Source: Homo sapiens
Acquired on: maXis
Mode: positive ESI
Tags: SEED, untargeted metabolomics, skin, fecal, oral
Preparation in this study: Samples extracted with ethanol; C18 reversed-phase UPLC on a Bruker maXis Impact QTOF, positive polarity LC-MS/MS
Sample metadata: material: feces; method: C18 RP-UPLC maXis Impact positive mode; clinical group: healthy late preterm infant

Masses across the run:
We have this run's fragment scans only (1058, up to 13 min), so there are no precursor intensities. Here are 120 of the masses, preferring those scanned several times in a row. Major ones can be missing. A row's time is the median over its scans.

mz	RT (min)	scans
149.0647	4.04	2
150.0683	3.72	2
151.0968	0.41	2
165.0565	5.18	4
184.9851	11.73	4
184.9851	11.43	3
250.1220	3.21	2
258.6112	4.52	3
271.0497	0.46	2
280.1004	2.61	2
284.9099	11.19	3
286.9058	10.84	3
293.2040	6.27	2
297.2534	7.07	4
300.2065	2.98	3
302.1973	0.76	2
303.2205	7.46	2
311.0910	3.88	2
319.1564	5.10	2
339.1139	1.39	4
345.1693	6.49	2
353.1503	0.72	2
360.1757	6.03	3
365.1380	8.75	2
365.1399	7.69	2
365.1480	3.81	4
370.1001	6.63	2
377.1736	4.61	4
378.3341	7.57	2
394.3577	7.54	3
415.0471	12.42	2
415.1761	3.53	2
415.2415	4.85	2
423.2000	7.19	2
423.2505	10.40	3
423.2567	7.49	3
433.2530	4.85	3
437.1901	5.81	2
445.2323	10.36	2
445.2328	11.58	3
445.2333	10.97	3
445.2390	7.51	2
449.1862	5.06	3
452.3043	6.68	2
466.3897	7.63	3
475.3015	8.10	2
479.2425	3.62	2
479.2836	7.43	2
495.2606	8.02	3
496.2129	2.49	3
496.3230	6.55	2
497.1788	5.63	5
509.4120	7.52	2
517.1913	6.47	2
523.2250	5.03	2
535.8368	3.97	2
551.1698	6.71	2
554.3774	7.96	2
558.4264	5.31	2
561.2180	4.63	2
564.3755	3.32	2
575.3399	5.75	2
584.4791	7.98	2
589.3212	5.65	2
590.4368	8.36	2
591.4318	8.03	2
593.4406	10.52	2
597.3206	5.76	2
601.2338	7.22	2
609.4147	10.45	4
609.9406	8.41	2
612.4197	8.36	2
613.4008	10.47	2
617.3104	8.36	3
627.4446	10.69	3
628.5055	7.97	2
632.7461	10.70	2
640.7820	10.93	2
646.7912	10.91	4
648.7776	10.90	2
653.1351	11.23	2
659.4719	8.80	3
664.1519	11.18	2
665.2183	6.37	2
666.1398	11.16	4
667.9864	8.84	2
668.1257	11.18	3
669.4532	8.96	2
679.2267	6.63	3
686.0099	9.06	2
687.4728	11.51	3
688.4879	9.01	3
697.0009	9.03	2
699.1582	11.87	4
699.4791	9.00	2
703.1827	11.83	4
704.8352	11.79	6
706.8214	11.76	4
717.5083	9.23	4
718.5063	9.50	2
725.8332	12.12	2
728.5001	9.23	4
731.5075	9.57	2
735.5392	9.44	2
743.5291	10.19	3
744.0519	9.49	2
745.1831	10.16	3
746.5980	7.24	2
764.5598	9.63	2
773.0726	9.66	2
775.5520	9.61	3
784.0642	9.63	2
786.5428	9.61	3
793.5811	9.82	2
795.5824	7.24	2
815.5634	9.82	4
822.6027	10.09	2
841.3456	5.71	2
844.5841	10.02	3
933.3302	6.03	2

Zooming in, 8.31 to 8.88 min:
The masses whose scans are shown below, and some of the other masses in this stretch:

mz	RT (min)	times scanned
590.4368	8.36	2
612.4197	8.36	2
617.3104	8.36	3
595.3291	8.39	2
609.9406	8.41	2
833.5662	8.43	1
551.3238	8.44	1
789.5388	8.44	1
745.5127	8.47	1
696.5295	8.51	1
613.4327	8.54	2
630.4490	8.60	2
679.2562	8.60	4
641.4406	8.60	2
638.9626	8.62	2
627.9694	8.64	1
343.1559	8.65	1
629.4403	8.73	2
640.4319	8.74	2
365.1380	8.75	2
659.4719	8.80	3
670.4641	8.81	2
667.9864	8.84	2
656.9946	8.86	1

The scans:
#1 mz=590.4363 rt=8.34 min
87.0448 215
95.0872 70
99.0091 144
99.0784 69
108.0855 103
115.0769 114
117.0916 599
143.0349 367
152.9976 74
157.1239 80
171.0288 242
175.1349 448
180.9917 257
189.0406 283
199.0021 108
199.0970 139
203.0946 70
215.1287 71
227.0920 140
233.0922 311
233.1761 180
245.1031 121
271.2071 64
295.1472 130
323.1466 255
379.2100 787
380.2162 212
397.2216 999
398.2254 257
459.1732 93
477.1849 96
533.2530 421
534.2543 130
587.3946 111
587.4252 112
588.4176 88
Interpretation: Low-mass fragments fit 99.0091 C4H3O3+, 95.0872 C7H11+, 87.0448 C4H7O2+. No formula scored well. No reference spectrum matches.

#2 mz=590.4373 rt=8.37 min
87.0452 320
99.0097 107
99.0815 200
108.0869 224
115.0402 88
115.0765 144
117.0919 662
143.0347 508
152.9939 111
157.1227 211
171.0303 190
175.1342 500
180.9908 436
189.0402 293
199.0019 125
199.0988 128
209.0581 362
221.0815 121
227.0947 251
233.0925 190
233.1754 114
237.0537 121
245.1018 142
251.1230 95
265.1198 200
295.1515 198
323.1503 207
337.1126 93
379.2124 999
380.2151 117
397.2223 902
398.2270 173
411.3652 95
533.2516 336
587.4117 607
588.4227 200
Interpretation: Low-mass fragments fit 99.0097 C4H3O3+, 87.0452 C4H7O2+. Formula candidates: C30H60N3O8+ 0.08. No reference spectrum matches.

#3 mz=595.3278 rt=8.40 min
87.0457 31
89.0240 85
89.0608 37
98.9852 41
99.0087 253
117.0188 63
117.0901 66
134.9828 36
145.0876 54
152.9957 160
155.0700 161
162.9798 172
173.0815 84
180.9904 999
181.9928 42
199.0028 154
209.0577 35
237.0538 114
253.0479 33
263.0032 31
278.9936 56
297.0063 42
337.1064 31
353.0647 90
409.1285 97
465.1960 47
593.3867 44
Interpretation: Best ion formula, uncertain: C28H52O11P+.
Peaks: 409.1285 C16H26O10P+; 353.0647 C12H18O10P+; 180.9904 C4H6O6P+; 173.0815 C8H13O4+; 162.9798 C4H4O5P+; 155.0700 C8H11O3+; 152.9957 C3H6O5P+; 145.0876 C7H13O3+; 117.0901 C6H13O2+; 117.0188 C4H5O4+; 99.0087 C4H3O3+; 98.9852 H4O4P+; 89.0240 C3H5O3+

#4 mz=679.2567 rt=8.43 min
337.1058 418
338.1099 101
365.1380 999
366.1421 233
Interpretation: Formula candidates: C33H43O15+ 0.28; C31H44NaO15+ 0.10; C28H43N2O17+ 0.08. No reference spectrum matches.

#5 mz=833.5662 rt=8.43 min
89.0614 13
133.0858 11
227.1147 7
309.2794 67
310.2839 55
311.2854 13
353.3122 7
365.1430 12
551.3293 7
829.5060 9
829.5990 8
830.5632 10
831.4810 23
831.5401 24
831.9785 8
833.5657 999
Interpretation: C42H82NaO14+; most likely C42H82O14 as [M+Na]+. No structure assigned. This ion alone may not settle the call.
Peaks: 833.5657 C42H82NaO14+ (precursor); 227.1147 C8H19O7+; 133.0858 C6H13O3+; 89.0614 C4H9O2+

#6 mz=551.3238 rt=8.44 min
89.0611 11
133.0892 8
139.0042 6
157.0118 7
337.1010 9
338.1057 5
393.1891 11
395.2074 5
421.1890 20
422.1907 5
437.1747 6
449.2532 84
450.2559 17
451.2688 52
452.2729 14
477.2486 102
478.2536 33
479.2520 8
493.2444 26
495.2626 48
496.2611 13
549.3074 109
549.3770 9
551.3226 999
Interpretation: Best ion formula, uncertain: C33H44FN2O4+. This scan alone may not settle the call.
Candidates for C33H43FN2O4 [M+H]+, with the chance of each: Cc1nc2c(cc(C3CCC(C)(C)CC3)n2C)c(-c2cc(F)c3c(c2C)CCCO3)c1C(OC(C)(C)C)C(=O)O (27%); something else (73%)
Peaks: 551.3226 C33H44FN2O4+ (precursor); 495.2626 C29H36FN2O4+ (C4H8 lost); 477.2486 C30H34FO4+ (C3H10N2 lost); 449.2532 C29H34FO3+; 421.1890 C25H26FN2O3+; 393.1891 C25H26FO3+; 337.1010 C19H14FN2O3+

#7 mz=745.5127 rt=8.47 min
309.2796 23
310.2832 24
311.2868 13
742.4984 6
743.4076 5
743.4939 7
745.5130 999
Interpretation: Ion formula C38H74NaO12+; adduct and structure open. This ion alone may not settle the call.

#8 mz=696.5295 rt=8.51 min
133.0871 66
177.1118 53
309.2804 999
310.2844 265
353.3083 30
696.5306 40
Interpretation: Tentatively CCCCCCCCC=CCCCCCCCC(=O)OCCOCCOCCOCCOCCOCCOCCOCCOCCO or a related isomer (C36H70O11, [M+NH4]+).
Peaks: 696.5306 C36H74NO11+ (precursor); 309.2804 C20H37O2+; 177.1118 C8H17O4+; 133.0871 C6H13O3+

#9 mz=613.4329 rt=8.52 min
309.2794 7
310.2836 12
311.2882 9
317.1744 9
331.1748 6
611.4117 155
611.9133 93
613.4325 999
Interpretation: Best ion formula, uncertain: C32H62NaO9+. This ion alone may not settle the call.

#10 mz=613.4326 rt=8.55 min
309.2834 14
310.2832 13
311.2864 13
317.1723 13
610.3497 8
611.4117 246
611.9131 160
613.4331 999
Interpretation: Ion formula C32H62NaO9+; adduct and structure open. This ion alone may not settle the call.

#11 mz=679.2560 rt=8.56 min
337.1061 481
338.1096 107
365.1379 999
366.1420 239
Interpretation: Formula candidates: C33H43O15+ 0.23; C40H39O10+ 0.14; C31H44NaO15+ 0.13. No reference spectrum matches.

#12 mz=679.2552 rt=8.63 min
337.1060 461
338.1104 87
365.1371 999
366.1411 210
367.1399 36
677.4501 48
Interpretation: Formula candidates: C40H39O10+ 0.14. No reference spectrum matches.

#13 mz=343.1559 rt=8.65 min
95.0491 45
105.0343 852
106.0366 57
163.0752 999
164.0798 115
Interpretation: Tentatively Di(propylene glycol) dibenzoate, CC(COCC(C)OC(=O)c1ccccc1)OC(=O)c1ccccc1 (C20H22O5, [M+H]+). Likely class: Benzene and substituted derivatives.
Candidates for C20H22O5 [M+H]+, with the chance of each: Di(propylene glycol) dibenzoate, CC(COCC(C)OC(=O)c1ccccc1)OC(=O)c1ccccc1 (61%); 2-(2-benzoyloxypropoxy)propyl benzoate, CC(COC(=O)c1ccccc1)OCC(C)OC(=O)c1ccccc1 (11%); 3-(3-benzoyloxypropoxy)propyl benzoate, O=C(OCCCOCCCOC(=O)c1ccccc1)c1ccccc1 (10%); 2-(1-benzoyloxypropan-2-yloxy)propyl benzoate, CC(COC(=O)c1ccccc1)OC(C)COC(=O)c1ccccc1 (9%); something else (9%)
Peaks: 163.0752 C10H11O2+; 105.0343 C7H5O+; 95.0491 C6H7O+

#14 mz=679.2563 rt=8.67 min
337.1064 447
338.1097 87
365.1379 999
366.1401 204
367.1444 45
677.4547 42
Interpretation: Formula candidates: C31H44NaO15+ 0.09. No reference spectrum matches.

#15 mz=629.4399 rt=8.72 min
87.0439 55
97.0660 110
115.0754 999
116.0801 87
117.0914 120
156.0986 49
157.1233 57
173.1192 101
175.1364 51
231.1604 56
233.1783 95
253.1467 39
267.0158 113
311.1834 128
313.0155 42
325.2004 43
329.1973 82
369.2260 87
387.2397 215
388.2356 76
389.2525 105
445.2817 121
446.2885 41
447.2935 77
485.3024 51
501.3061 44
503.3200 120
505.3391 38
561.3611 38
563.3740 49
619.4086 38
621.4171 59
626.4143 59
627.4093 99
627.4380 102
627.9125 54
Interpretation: Best ion formula, uncertain: C36H62NaO7+. This scan alone may not settle the call.
Peaks: 231.1604 C12H23O4+; 173.1192 C9H17O3+; 157.1233 C9H17O2+; 117.0914 C6H13O2+; 115.0754 C6H11O2+; 97.0660 C6H9O+; 87.0439 C4H7O2+

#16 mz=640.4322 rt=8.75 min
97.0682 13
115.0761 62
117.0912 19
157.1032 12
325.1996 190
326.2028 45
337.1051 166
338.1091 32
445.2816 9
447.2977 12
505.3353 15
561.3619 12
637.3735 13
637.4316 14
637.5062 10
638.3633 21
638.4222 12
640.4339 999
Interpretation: Formula candidates: C35H63NO7P+ 0.10. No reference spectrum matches.

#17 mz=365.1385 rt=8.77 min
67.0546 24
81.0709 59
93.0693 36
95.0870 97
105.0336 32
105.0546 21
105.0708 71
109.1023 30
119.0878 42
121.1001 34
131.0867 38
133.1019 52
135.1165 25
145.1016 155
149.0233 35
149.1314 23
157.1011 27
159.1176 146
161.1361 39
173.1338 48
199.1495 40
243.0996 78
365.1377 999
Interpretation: Best ion formula, uncertain: C22H21O5+.
Peaks: 365.1377 C22H21O5+ (precursor); 243.0996 C15H15O3+; 159.1176 C12H15+; 157.1011 C12H13+; 149.0233 C8H5O3+; 145.1016 C11H13+; 135.1165 C10H15+; 133.1019 C10H13+; 131.0867 C10H11+; 121.1001 C9H13+; 109.1023 C8H13+; 105.0708 C8H9+; 105.0546 C4H9O3+; 105.0336 C7H5O+; 95.0870 C7H11+; 93.0693 C7H9+; 81.0709 C6H9+; 67.0546 C5H7+

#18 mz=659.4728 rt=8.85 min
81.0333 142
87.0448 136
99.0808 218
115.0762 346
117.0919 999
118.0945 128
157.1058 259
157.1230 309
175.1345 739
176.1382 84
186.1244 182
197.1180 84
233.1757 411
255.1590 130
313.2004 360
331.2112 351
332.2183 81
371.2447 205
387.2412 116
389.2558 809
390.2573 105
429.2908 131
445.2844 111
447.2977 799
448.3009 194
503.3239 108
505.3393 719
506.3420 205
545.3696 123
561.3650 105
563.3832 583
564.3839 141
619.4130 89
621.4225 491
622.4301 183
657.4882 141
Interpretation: Low-mass fragments fit 87.0448 C4H7O2+. Formula candidates: C36H67O10+ 0.30. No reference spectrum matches.

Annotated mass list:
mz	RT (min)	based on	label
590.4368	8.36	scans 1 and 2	not assigned
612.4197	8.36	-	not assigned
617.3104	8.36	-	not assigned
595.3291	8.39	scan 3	tentatively C28H52O11P+
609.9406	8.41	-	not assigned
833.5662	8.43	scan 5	probably C42H82O14 [M+Na]+
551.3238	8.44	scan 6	tentatively C33H44FN2O4+
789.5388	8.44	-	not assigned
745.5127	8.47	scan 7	probably C38H74NaO12+
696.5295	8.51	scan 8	tentatively CCCCCCCCC=CCCCCCCCC(=O)OCCOCCOCCOCCOCCOCCOCCOCCOCCO or an isomer, C36H70O11 [M+NH4]+, usually a lab contaminant
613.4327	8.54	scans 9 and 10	tentatively C32H62NaO9+
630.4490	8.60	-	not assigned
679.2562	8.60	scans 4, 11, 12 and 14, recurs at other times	not assigned (perhaps background, or a peak's tail)
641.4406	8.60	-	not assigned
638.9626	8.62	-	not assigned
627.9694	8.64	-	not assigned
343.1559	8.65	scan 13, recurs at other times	tentatively Di(propylene glycol) dibenzoate, C20H22O5 [M+H]+, usually a lab contaminant (perhaps background, or a peak's tail)
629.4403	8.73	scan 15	tentatively C36H62NaO7+
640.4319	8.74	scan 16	not assigned
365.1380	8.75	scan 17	tentatively C22H21O5+
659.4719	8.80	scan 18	not assigned
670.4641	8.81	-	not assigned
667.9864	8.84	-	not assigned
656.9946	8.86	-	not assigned